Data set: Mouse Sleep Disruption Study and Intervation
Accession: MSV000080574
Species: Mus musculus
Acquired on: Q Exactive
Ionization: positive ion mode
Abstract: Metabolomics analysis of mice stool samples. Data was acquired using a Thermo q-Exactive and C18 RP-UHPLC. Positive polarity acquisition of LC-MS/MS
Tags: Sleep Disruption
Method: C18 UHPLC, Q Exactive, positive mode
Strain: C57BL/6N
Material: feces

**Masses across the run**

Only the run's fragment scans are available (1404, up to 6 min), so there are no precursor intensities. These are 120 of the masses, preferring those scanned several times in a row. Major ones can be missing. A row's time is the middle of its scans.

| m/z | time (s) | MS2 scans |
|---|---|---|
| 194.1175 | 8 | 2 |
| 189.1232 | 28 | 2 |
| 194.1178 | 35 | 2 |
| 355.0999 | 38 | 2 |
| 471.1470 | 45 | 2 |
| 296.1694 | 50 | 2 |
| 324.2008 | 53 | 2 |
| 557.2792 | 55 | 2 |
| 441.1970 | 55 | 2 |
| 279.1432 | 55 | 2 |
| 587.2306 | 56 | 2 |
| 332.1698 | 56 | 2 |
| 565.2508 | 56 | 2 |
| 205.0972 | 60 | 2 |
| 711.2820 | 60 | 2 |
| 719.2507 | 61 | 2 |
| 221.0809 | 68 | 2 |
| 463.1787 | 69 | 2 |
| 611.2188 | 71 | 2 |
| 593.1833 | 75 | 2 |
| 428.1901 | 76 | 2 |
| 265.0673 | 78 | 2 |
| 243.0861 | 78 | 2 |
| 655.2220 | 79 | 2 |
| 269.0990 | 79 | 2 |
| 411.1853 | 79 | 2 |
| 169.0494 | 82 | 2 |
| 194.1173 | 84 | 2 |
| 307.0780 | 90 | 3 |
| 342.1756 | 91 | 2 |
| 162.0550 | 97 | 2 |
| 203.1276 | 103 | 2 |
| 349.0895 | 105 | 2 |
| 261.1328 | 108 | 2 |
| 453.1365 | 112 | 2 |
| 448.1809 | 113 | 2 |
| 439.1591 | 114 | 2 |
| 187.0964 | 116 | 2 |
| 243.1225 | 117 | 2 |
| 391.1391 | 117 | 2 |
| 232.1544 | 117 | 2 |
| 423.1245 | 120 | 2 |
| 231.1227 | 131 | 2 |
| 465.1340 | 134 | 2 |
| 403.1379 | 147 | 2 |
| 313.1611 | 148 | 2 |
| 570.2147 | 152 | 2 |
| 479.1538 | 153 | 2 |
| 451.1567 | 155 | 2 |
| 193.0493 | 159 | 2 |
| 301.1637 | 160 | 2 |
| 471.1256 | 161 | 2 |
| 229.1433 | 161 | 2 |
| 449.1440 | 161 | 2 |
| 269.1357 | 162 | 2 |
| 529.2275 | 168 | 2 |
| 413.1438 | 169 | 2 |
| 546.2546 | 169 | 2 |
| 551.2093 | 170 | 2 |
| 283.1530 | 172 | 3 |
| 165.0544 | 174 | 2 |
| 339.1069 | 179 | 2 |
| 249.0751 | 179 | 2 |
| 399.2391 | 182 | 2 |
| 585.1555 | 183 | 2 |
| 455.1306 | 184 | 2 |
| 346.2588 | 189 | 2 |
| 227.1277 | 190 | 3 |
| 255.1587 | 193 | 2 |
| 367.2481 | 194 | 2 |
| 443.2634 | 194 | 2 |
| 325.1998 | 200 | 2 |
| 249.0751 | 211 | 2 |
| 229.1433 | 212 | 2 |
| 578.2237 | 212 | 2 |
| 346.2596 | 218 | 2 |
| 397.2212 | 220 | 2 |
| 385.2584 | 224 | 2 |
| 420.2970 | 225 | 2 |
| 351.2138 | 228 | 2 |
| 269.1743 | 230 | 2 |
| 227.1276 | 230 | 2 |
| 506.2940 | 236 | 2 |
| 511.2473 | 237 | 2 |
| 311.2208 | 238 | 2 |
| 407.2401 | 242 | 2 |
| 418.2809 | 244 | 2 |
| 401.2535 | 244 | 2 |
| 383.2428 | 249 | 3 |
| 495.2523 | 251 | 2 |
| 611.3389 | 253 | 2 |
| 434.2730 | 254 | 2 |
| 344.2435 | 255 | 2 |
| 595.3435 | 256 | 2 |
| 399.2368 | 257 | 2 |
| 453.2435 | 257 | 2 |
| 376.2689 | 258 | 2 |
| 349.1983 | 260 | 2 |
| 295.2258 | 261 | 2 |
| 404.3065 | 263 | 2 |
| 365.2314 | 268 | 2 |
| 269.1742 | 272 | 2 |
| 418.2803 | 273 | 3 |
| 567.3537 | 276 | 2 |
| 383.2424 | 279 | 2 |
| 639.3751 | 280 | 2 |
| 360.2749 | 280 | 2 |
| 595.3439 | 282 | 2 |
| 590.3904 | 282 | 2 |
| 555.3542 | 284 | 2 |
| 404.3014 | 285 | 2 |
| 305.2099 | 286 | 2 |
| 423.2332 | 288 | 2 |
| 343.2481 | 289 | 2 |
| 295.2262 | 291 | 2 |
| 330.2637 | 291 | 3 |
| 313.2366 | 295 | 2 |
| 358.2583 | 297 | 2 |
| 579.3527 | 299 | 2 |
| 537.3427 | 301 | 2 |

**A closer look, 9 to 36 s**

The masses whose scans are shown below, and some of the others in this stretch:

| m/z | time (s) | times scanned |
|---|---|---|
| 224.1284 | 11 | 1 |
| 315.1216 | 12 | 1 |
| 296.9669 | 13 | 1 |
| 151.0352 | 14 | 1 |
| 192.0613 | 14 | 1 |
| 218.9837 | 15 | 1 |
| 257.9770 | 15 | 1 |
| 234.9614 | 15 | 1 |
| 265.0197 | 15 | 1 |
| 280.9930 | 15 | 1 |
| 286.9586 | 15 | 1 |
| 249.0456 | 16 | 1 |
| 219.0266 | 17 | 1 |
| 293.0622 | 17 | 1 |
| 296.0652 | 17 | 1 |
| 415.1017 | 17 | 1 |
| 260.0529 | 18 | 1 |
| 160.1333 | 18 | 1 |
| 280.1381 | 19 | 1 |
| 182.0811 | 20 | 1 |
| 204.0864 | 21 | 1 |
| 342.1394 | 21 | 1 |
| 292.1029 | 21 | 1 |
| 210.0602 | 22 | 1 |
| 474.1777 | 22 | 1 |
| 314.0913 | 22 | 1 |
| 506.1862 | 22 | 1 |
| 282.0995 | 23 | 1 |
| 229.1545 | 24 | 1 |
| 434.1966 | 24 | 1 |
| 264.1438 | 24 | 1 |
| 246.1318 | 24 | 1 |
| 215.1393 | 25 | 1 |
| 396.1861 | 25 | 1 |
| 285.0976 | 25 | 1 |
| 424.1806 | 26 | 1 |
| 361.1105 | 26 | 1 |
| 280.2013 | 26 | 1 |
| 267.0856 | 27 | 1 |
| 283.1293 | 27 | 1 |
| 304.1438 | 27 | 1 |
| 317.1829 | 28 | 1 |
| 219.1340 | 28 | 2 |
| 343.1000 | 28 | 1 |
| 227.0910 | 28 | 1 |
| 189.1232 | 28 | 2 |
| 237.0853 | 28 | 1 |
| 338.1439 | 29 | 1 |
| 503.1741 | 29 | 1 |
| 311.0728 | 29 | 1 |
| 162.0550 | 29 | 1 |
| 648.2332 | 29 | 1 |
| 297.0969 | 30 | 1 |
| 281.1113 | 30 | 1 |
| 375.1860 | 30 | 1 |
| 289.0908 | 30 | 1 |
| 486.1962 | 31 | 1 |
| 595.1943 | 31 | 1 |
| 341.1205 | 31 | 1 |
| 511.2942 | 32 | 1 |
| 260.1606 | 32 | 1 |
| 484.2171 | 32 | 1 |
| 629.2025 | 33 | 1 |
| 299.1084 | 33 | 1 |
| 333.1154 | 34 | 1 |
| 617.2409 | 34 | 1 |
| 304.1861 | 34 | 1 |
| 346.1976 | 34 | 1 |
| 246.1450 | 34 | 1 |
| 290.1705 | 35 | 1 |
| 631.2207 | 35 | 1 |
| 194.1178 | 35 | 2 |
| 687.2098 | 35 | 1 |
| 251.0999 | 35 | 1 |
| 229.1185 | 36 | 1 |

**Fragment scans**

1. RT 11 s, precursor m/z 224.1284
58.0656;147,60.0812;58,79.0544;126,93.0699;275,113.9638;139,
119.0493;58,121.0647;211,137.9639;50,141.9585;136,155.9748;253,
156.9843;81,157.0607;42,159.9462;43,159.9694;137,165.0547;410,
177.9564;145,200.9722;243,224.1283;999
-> The ion is C12H18NO3+.
Peak assignments:
  224.1283 = C12H18NO3+ (precursor)
  165.0547 = C9H9O3+ (loss of C3H9N)
  121.0647 = C8H9O+ (loss of C4H9NO2)
  119.0493 = C8H7O+ (loss of C4H11NO2)
  93.0699 = C7H9+ (loss of C5H9NO3)
  79.0544 = C6H7+ (loss of C6H11NO3)
  60.0812 = C3H10N+ (loss of C9H8O3)
  58.0656 = C3H8N+ (loss of C9H10O3)

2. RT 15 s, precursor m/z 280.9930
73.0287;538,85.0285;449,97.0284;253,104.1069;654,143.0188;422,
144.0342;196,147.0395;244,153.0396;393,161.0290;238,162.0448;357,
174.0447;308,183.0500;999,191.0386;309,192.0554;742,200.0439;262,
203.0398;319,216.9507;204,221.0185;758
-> Likely inorganic or metal-containing ion. This scan alone may not settle the call.

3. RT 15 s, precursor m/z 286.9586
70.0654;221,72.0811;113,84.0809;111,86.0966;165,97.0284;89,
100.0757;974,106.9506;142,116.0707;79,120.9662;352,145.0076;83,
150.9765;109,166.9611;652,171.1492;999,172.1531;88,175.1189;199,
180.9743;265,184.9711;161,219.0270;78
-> By mass alone: 86.0966 C5H12N+, 84.0809 C5H10N+, 72.0811 C4H10N+, 70.0654 C4H8N+. No confident formula. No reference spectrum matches.

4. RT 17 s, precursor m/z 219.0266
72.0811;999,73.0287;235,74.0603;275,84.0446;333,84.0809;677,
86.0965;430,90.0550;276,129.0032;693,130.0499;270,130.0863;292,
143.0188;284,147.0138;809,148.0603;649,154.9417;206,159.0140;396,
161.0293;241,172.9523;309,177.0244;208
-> By mass alone: 130.0499 C5H8NO3+, 90.0550 C3H8NO2+, 84.0446 C4H6NO+, 74.0603 C3H8NO+, 73.0287 C3H5O2+. No confident formula. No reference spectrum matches.

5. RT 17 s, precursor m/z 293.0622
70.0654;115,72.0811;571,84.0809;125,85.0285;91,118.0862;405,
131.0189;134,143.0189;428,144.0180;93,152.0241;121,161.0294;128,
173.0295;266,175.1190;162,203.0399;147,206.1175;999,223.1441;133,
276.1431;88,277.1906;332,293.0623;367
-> By mass alone: 85.0285 C4H5O2+, 84.0809 C5H10N+, 72.0811 C4H10N+, 70.0654 C4H8N+. No confident formula. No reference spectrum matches.

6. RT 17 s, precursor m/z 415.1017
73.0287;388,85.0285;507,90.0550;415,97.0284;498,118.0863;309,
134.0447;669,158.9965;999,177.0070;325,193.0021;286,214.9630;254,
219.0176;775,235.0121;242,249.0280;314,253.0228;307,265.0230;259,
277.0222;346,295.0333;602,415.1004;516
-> By mass alone: 118.0863 C5H12NO2+, 90.0550 C3H8NO2+, 85.0285 C4H5O2+, 73.0287 C3H5O2+. No confident formula. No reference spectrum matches.

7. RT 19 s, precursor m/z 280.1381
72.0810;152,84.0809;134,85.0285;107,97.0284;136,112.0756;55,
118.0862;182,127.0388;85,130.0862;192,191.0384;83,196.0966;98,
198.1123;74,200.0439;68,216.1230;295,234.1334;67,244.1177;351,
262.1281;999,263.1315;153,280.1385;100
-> Likely formula C11H21NO7 ([M+H]+, ion C11H22NO7+). Likely class: Carboxylic acids and derivatives.
Candidates for C11H21NO7 [M+H]+, with the chance of each:
  CC(C)C(NCC(=O)C(O)C(O)C(O)CO)C(=O)O 0.14
  N-(1-Deoxy-1-fructosyl)valine, CC(C)C(NCC1(O)OC(CO)C(O)C1O)C(=O)O 0.11
  N-(1-deoxy-fructopyranos-1-yl)-valine betaine, CC(C)C(NCC1(O)OCC(O)C(O)C1O)C(=O)O 0.09
  something else 0.66
Peak assignments:
  280.1385 = C11H22NO7+ (precursor)
  262.1281 = C11H20NO6+ (loss of H2O)
  244.1177 = C11H18NO5+ (loss of 2 H2O)
  234.1334 = C10H20NO5+ (loss of CH2O2)
  216.1230 = C10H18NO4+ (loss of CH2O2 + H2O)
  198.1123 = C10H16NO3+
  196.0966 = C10H14NO3+
  130.0862 = C6H12NO2+ (loss of C5H10O5)
  127.0388 = C6H7O3+
  118.0862 = C5H12NO2+ (loss of C6H10O5)
  112.0756 = C6H10NO+ (loss of C5H12O6)
  97.0284 = C5H5O2+
  85.0285 = C4H5O2+ (loss of C7H17NO5)
  84.0809 = C5H10N+ (loss of C6H12O7)
  72.0810 = C4H10N+

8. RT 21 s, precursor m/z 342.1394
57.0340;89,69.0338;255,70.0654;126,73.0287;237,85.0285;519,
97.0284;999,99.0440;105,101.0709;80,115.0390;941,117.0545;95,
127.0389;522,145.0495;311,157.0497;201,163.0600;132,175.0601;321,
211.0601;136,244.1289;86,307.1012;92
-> Likely formula C12H20O10 ([M+NH4]+, ion C12H24NO10+).
Peak assignments:
  307.1012 = C12H19O9+ (loss of H2O + NH3)
  211.0601 = C10H11O5+
  175.0601 = C7H11O5+ (loss of C5H13NO5)
  163.0600 = C6H11O5+ (loss of C6H13NO5)
  157.0497 = C7H9O4+
  145.0495 = C6H9O4+ (loss of C6H15NO6)
  127.0389 = C6H7O3+
  117.0545 = C5H9O3+
  115.0390 = C5H7O3+
  99.0440 = C5H7O2+
  97.0284 = C5H5O2+
  85.0285 = C4H5O2+
  73.0287 = C3H5O2+
  69.0338 = C4H5O+
  57.0340 = C3H5O+

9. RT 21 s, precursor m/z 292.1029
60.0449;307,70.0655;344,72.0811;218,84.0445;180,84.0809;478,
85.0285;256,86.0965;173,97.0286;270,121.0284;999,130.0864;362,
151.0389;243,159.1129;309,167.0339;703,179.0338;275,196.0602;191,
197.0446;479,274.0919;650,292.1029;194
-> The ion is C11H18NO8+.
Peak assignments:
  292.1029 = C11H18NO8+ (precursor)
  274.0919 = C11H16NO7+ (loss of H2O)
  197.0446 = C9H9O5+
  196.0602 = C9H10NO4+
  179.0338 = C9H7O4+
  167.0339 = C8H7O4+
  151.0389 = C8H7O3+
  130.0864 = C6H12NO2+ (loss of C5H6O6)
  121.0284 = C7H5O2+
  97.0286 = C5H5O2+ (loss of C6H13NO6)
  86.0965 = C5H12N+
  85.0285 = C4H5O2+
  84.0809 = C5H10N+
  84.0445 = C4H6NO+
  72.0811 = C4H10N+
  70.0655 = C4H8N+
  60.0449 = C2H6NO+

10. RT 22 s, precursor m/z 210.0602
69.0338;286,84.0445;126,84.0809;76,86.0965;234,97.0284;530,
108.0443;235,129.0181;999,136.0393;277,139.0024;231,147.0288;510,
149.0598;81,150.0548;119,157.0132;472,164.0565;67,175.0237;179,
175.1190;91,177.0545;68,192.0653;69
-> The ion is C6H12NO7+.
Peak assignments:
  175.0237 = C6H7O6+ (loss of H2O + NH3)
  157.0132 = C6H5O5+ (loss of 2 H2O + NH3)
  147.0288 = C5H7O5+ (loss of CH5NO2)
  129.0181 = C5H5O4+
  97.0284 = C5H5O2+
  69.0338 = C4H5O+ (loss of C2H7NO6)

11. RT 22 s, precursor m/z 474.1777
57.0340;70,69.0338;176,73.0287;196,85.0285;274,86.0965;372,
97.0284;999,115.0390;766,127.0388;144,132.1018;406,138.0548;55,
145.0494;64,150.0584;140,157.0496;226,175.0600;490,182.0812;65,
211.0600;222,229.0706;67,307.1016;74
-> The ion is C17H32NO14+. Likely class: Organooxygen compounds.
Peak assignments:
  307.1016 = C12H19O9+ (loss of C5H13NO5)
  229.0706 = C10H13O6+
  211.0600 = C10H11O5+
  182.0812 = C9H12NO3+
  175.0600 = C7H11O5+
  157.0496 = C7H9O4+
  145.0494 = C6H9O4+
  127.0388 = C6H7O3+
  115.0390 = C5H7O3+
  97.0284 = C5H5O2+
  85.0285 = C4H5O2+
  73.0287 = C3H5O2+
  69.0338 = C4H5O+
  57.0340 = C3H5O+

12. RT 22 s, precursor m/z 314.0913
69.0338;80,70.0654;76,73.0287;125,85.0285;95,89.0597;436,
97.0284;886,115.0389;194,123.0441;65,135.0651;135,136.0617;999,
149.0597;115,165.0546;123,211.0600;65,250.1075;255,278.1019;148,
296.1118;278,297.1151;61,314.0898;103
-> [M+H]+ of C11H15N5O4S; a weak lead is 5'-Deoxy-5'-(methylsulfinyl)adenosine, C[S+]([O-])CC1OC(n2cnc3c(N)ncnc32)C(O)C1O or something close to it.
Candidates for C11H15N5O4S [M+H]+, with the chance of each:
  5'-Deoxy-5'-(methylsulfinyl)adenosine, C[S+]([O-])CC1OC(n2cnc3c(N)ncnc32)C(O)C1O 0.30
  something else 0.70
Peak assignments:
  314.0898 = C11H16N5O4S+ (precursor)
  250.1075 = C11H14N4O3+•
  136.0617 = C5H6N5+ (loss of C6H10O4S)
  135.0651 = C5H11O4+ (loss of C6H5N5S)
  123.0441 = C7H7O2+ (loss of C4H9N5O2S)
  115.0389 = C5H7O3+ (loss of C6H9N5OS)
  97.0284 = C5H5O2+
  89.0597 = C4H9O2+
  85.0285 = C4H5O2+
  73.0287 = C3H5O2+
  70.0654 = C4H8N+
  69.0338 = C4H5O+

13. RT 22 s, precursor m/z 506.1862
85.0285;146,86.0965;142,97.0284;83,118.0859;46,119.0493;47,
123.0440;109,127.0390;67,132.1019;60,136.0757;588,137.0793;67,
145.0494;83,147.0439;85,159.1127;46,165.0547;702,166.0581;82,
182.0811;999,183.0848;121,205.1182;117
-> The ion is C21H32NO13+. Likely class: Carboxylic acids and derivatives.
Peak assignments:
  182.0811 = C9H12NO3+
  165.0547 = C9H9O3+
  147.0439 = C9H7O2+
  145.0494 = C6H9O4+
  136.0757 = C8H10NO+
  132.1019 = C6H14NO2+
  127.0390 = C6H7O3+
  123.0440 = C7H7O2+
  119.0493 = C8H7O+
  118.0859 = C5H12NO2+
  97.0284 = C5H5O2+
  86.0965 = C5H12N+
  85.0285 = C4H5O2+

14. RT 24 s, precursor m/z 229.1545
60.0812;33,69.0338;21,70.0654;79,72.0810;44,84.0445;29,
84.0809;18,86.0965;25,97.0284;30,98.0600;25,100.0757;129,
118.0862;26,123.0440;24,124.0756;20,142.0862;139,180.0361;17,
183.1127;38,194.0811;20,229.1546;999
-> The ion is C11H21N2O3+. Likely class: Carboxylic acids and derivatives.
Peak assignments:
  229.1546 = C11H21N2O3+ (precursor)
  183.1127 = C9H15N2O2+ (loss of C2H6O)
  142.0862 = C7H12NO2+ (loss of C4H9NO)
  124.0756 = C7H10NO+ (loss of C4H11NO2)
  123.0440 = C7H7O2+
  118.0862 = C5H12NO2+ (loss of C6H9NO)
  100.0757 = C5H10NO+ (loss of C6H11NO2)
  98.0600 = C5H8NO+ (loss of C6H13NO2)
  97.0284 = C5H5O2+ (loss of C6H16N2O)
  86.0965 = C5H12N+ (loss of C6H9NO3)
  84.0809 = C5H10N+ (loss of C6H11NO3)
  84.0445 = C4H6NO+ (loss of C7H15NO2)
  72.0810 = C4H10N+ (loss of C7H11NO3)
  70.0654 = C4H8N+ (loss of C7H13NO3)
  69.0338 = C4H5O+ (loss of C7H16N2O2)
  60.0812 = C3H10N+ (loss of C8H11NO3)

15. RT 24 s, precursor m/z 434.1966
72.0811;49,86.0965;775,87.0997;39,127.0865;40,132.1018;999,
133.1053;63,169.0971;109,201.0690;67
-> By mass alone: 86.0965 C5H12N+. Ranked ion formulas (unconfirmed): C18H32N3O7S+ 0.10. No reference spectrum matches.

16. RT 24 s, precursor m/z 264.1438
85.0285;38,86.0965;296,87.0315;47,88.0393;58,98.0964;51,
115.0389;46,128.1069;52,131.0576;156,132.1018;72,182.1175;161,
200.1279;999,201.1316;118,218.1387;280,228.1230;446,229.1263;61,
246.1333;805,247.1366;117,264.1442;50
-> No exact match. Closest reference: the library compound, CC(C)(C)C(N)C(=O)OCC(=O)C(O)C(O)C(O)CO ([M+H]+ 294.1547), shifted by -30.0106 (-CH2O). So [M+H]+ of C11H21NO6. The formula is firmer than the structure.
Peak assignments:
  264.1442 = C11H22NO6+ (precursor)
  246.1333 = C11H20NO5+ (loss of H2O)
  228.1230 = C11H18NO4+ (loss of 2 H2O)
  218.1387 = C10H20NO4+ (loss of CH2O2)
  200.1279 = C10H18NO3+ (loss of CH2O2 + H2O)
  182.1175 = C10H16NO2+
  132.1018 = C6H14NO2+ (loss of C5H8O4)
  128.1069 = C7H14NO+ (loss of C4H8O5)
  98.0964 = C6H12N+ (loss of C5H10O6)
  86.0965 = C5H12N+ (loss of C6H10O6)
  85.0285 = C4H5O2+ (loss of C7H17NO4)

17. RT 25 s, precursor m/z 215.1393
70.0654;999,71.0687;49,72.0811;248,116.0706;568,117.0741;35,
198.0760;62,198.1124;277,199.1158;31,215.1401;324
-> The ion is C10H19N2O3+.
Peak assignments:
  215.1401 = C10H19N2O3+ (precursor)
  198.1124 = C10H16NO3+ (loss of NH3)
  116.0706 = C5H10NO2+ (loss of C5H9NO)
  72.0811 = C4H10N+ (loss of C6H9NO3)
  70.0654 = C4H8N+ (loss of C6H11NO3)

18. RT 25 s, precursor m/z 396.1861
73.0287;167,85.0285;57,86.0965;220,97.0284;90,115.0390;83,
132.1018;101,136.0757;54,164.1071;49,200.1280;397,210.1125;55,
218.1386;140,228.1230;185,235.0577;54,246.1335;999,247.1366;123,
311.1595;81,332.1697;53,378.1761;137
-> Ion formula probably C16H30NO10+.
Peak assignments:
  378.1761 = C16H28NO9+ (loss of H2O)
  332.1697 = C15H26NO7+ (loss of CH2O2 + H2O)
  246.1335 = C11H20NO5+ (loss of C5H10O5)
  228.1230 = C11H18NO4+ (loss of C5H12O6)
  218.1386 = C10H20NO4+ (loss of C6H10O6)
  210.1125 = C11H16NO3+
  200.1280 = C10H18NO3+ (loss of C6H12O7)
  164.1071 = C10H14NO+
  136.0757 = C8H10NO+
  132.1018 = C6H14NO2+
  115.0390 = C5H7O3+
  97.0284 = C5H5O2+
  86.0965 = C5H12N+
  85.0285 = C4H5O2+
  73.0287 = C3H5O2+

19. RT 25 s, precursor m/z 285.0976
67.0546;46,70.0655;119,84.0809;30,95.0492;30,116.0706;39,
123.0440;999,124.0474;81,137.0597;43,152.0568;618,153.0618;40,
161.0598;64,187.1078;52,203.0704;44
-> Precursor loses C6H10O5 to 123.0440. By mass alone: 70.0655 C4H8N+. No confident formula. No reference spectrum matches.

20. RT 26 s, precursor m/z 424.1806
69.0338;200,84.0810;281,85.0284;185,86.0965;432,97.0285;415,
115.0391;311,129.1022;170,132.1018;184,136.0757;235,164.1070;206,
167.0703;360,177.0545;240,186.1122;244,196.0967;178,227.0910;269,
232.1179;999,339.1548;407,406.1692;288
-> Ion formula probably C17H30NO11+.
Peak assignments:
  406.1692 = C17H28NO10+ (loss of H2O)
  232.1179 = C10H18NO5+ (loss of C7H12O6)
  227.0910 = C11H15O5+ (loss of C6H15NO6)
  196.0967 = C10H14NO3+
  186.1122 = C9H16NO3+
  177.0545 = C10H9O3+
  167.0703 = C9H11O3+
  164.1070 = C10H14NO+
  115.0391 = C5H7O3+
  97.0285 = C5H5O2+
  85.0284 = C4H5O2+
  69.0338 = C4H5O+

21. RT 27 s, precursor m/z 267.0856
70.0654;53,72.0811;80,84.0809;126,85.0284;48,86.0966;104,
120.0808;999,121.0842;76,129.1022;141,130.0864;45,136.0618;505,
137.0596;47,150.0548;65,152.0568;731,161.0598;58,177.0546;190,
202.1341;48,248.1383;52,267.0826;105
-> By mass alone: 120.0808 C8H10N+, 86.0966 C5H12N+, 84.0809 C5H10N+, 72.0811 C4H10N+, 70.0654 C4H8N+. No confident formula. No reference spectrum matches.

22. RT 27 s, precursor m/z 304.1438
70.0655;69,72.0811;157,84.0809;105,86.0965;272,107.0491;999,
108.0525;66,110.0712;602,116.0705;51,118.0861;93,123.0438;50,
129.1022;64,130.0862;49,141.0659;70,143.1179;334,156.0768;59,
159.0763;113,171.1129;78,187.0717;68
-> By mass alone: 159.0763 C6H11N2O3+, 141.0659 C6H9N2O2+, 118.0861 C5H12NO2+, 116.0705 C5H10NO2+, 86.0965 C5H12N+, 84.0809 C5H10N+, 72.0811 C4H10N+, 70.0655 C4H8N+. Ranked ion formulas (unconfirmed): C11H22N5O3S+ 0.25. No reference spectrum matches.

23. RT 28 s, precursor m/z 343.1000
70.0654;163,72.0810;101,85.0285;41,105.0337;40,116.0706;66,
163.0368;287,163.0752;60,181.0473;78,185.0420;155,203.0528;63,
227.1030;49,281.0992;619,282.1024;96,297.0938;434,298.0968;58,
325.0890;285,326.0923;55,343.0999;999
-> Precursor loses H2O to 325.0890, CH2O2 to 297.0938, C6H10O5 to 181.0473, C6H12O6 to 163.0368. By mass alone: 116.0706 C5H10NO2+, 85.0285 C4H5O2+, 72.0810 C4H10N+, 70.0654 C4H8N+. No confident formula. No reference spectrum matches.

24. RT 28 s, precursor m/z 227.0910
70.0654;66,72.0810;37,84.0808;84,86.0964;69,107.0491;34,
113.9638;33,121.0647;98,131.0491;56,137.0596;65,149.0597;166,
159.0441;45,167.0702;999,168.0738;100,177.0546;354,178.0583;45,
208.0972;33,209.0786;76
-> Likely formula C11H14O5 ([M+H]+, ion C11H15O5+).
Peak assignments:
  177.0546 = C10H9O3+
  167.0702 = C9H11O3+ (loss of C2H4O2)
  159.0441 = C10H7O2+
  149.0597 = C9H9O2+ (loss of C2H6O3)
  137.0596 = C8H9O2+ (loss of C3H6O3)
  131.0491 = C9H7O+
  121.0647 = C8H9O+ (loss of C3H6O4)

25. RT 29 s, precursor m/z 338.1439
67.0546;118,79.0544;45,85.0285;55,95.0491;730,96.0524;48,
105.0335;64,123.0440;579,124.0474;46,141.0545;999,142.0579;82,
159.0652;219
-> Likely formula C13H20O9 ([M+NH4]+, ion C13H24NO9+).
Peak assignments:
  159.0652 = C7H11O4+ (loss of C6H13NO5)
  141.0545 = C7H9O3+ (loss of C6H15NO6)
  123.0440 = C7H7O2+
  105.0335 = C7H5O+
  95.0491 = C6H7O+
  85.0285 = C4H5O2+
  79.0544 = C6H7+
  67.0546 = C5H7+

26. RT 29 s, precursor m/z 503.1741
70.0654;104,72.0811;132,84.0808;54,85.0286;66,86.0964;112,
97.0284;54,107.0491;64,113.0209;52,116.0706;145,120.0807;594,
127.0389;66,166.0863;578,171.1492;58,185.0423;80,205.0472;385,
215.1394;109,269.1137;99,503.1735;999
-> By mass alone: 120.0807 C8H10N+, 116.0706 C5H10NO2+, 86.0964 C5H12N+, 85.0286 C4H5O2+, 84.0808 C5H10N+, 72.0811 C4H10N+, 70.0654 C4H8N+. No confident formula. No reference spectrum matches.

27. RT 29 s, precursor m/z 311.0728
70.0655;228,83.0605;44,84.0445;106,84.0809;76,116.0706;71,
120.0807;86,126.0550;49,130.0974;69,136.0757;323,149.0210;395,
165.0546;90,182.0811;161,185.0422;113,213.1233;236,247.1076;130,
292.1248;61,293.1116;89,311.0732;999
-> Precursor loses C6H10O5 to 149.0210. By mass alone: 84.0809 C5H10N+, 84.0445 C4H6NO+, 83.0605 C4H7N2+, 70.0655 C4H8N+. Ranked ion formulas (unconfirmed): C10H19N2O5S2+ 0.21. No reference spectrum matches.

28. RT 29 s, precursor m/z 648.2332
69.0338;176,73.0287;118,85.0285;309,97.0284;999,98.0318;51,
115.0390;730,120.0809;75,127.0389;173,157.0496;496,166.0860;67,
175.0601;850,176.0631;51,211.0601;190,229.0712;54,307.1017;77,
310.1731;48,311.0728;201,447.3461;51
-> Likely formula C24H38O19 ([M+NH4]+, ion C24H42NO19+). Likely class: Organooxygen compounds.
Peak assignments:
  307.1017 = C12H19O9+
  229.0712 = C10H13O6+
  211.0601 = C10H11O5+
  175.0601 = C7H11O5+
  166.0860 = C9H12NO2+
  157.0496 = C7H9O4+
  127.0389 = C6H7O3+
  115.0390 = C5H7O3+
  97.0284 = C5H5O2+
  85.0285 = C4H5O2+
  73.0287 = C3H5O2+
  69.0338 = C4H5O+

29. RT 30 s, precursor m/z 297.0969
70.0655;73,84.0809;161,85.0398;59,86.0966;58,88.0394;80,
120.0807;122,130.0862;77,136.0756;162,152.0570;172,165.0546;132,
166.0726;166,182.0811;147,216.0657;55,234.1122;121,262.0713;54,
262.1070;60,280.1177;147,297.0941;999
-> Precursor loses C5H8O4 to 165.0546. By mass alone: 120.0807 C8H10N+, 88.0394 C3H6NO2+, 86.0966 C5H12N+, 85.0398 C3H5N2O+, 84.0809 C5H10N+, 70.0655 C4H8N+. No confident formula. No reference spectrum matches.

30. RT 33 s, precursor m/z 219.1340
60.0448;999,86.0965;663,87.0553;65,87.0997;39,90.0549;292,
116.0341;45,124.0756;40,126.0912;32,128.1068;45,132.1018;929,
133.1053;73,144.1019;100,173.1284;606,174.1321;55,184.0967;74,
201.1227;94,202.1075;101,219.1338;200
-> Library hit: Serylleucine; C9H18N2O4; [M+H]+; CC(C)CC(NC(=O)C(N)CO)C(=O)O. Isomers are not excluded.
Peak assignments:
  219.1338 = C9H19N2O4+ (precursor)
  202.1075 = C9H16NO4+ (loss of NH3)
  201.1227 = C9H17N2O3+ (loss of H2O)
  184.0967 = C9H14NO3+ (loss of H2O + NH3)
  173.1284 = C8H17N2O2+ (loss of CH2O2)
  132.1018 = C6H14NO2+ (loss of C3H5NO2)
  128.1068 = C7H14NO+ (loss of C2H5NO3)
  126.0912 = C7H12NO+ (loss of C2H7NO3)
  90.0549 = C3H8NO2+ (loss of C6H11NO2)
  87.0553 = C3H7N2O+ (loss of C6H12O3)
  86.0965 = C5H12N+ (loss of C4H7NO4)
  60.0448 = C2H6NO+ (loss of C7H13NO3)

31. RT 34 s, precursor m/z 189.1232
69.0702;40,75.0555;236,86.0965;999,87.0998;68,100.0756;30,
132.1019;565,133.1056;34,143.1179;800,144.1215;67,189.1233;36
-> Likely formula C8H16N2O3 ([M+H]+, ion C8H17N2O3+). Likely class: Carboxylic acids and derivatives.
Candidates for C8H16N2O3 [M+H]+, with the chance of each:
  Gly-Ile, CCC(C)C(NC(=O)CN)C(=O)O 0.15
  Gly-Leu, CC(C)CC(NC(=O)CN)C(=O)O 0.12
  something else 0.73
Peak assignments:
  189.1233 = C8H17N2O3+ (precursor)
  143.1179 = C7H15N2O+ (loss of CH2O2)
  132.1019 = C6H14NO2+ (loss of C2H3NO)
  86.0965 = C5H12N+ (loss of C3H5NO3)
  75.0555 = C2H7N2O+ (loss of C6H10O2)

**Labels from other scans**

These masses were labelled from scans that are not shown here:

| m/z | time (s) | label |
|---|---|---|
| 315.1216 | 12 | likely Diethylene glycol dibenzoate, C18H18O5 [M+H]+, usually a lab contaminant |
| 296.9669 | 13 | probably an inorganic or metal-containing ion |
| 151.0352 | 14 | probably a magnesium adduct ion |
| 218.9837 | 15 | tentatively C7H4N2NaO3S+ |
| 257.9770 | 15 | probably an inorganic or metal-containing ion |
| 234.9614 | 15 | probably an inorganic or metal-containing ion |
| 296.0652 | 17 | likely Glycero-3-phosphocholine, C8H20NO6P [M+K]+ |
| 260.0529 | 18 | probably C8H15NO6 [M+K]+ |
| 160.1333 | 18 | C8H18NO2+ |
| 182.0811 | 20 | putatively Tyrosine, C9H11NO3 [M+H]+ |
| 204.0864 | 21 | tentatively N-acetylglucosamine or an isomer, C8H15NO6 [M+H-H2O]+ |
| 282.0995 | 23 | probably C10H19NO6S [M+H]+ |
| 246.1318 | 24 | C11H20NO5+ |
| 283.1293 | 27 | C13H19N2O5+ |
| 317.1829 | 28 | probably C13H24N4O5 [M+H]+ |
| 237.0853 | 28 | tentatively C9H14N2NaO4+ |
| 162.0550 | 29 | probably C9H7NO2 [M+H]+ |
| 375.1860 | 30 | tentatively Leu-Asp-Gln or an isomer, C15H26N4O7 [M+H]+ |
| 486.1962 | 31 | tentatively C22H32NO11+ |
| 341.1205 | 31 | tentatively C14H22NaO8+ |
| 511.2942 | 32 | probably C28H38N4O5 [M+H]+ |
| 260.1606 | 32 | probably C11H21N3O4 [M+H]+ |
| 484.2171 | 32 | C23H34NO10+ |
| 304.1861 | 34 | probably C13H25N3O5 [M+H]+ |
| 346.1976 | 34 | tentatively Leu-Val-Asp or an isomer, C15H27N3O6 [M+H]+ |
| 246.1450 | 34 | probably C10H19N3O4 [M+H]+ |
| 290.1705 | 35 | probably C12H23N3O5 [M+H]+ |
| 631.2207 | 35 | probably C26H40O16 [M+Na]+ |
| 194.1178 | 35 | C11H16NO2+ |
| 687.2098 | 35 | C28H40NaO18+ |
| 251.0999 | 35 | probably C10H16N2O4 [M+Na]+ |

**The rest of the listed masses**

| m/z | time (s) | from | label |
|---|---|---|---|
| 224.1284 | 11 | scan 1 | C12H18NO3+ |
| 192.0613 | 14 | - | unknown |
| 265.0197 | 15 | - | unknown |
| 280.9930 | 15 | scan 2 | probably an inorganic or metal-containing ion |
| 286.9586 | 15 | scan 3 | unknown |
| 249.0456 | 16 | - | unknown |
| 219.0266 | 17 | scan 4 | unknown |
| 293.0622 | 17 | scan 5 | unknown |
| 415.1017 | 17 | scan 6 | unknown |
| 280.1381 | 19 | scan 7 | probably C11H21NO7 [M+H]+ |
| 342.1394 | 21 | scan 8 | probably C12H20O10 [M+NH4]+ |
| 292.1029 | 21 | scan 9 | C11H18NO8+ |
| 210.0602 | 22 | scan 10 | C6H12NO7+ |
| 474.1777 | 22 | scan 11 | C17H32NO14+ |
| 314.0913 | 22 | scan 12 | tentatively 5'-Deoxy-5'-(methylsulfinyl)adenosine or an isomer, C11H15N5O4S [M+H]+ |
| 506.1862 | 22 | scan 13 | C21H32NO13+ |
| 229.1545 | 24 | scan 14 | C11H21N2O3+ |
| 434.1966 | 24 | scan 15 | unknown |
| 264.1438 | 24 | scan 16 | probably C11H21NO6 [M+H]+ |
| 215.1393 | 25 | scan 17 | C10H19N2O3+ |
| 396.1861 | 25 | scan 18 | tentatively C16H30NO10+ |
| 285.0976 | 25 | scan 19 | unknown |
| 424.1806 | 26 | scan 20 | tentatively C17H30NO11+ |
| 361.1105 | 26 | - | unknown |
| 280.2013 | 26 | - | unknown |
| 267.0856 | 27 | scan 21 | unknown |
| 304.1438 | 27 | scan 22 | unknown |
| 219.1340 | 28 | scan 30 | putatively Serylleucine or an isomer, C9H18N2O4 [M+H]+ |
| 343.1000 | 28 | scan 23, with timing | probably [M+Na]+ of the molecule that gives 338.1439 (C13H20O9) |
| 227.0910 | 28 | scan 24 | probably C11H14O5 [M+H]+ |
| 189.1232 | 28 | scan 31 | probably C8H16N2O3 [M+H]+ |
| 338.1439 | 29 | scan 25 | probably C13H20O9 [M+NH4]+ |
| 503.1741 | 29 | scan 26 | unknown |
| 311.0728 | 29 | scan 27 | unknown |
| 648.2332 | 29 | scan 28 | probably C24H38O19 [M+NH4]+ |
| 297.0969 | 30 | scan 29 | unknown |
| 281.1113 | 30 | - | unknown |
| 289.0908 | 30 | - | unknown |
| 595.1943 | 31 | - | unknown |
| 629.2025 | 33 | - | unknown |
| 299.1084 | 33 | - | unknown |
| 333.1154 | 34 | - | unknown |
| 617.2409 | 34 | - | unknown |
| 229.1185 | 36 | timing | probably [M+H-NH3]+ of the molecule that gives 246.1450 (C10H19N3O4) |

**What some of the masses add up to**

- At 29 s, 2 masses probably come from one molecule, C13H20O9: 338.1439 [M+NH4]+ and 343.1000 [M+Na]+.
- At 34 s, 2 masses probably come from one molecule, C10H19N3O4: 246.1450 [M+H]+ and 229.1185 [M+H-NH3]+.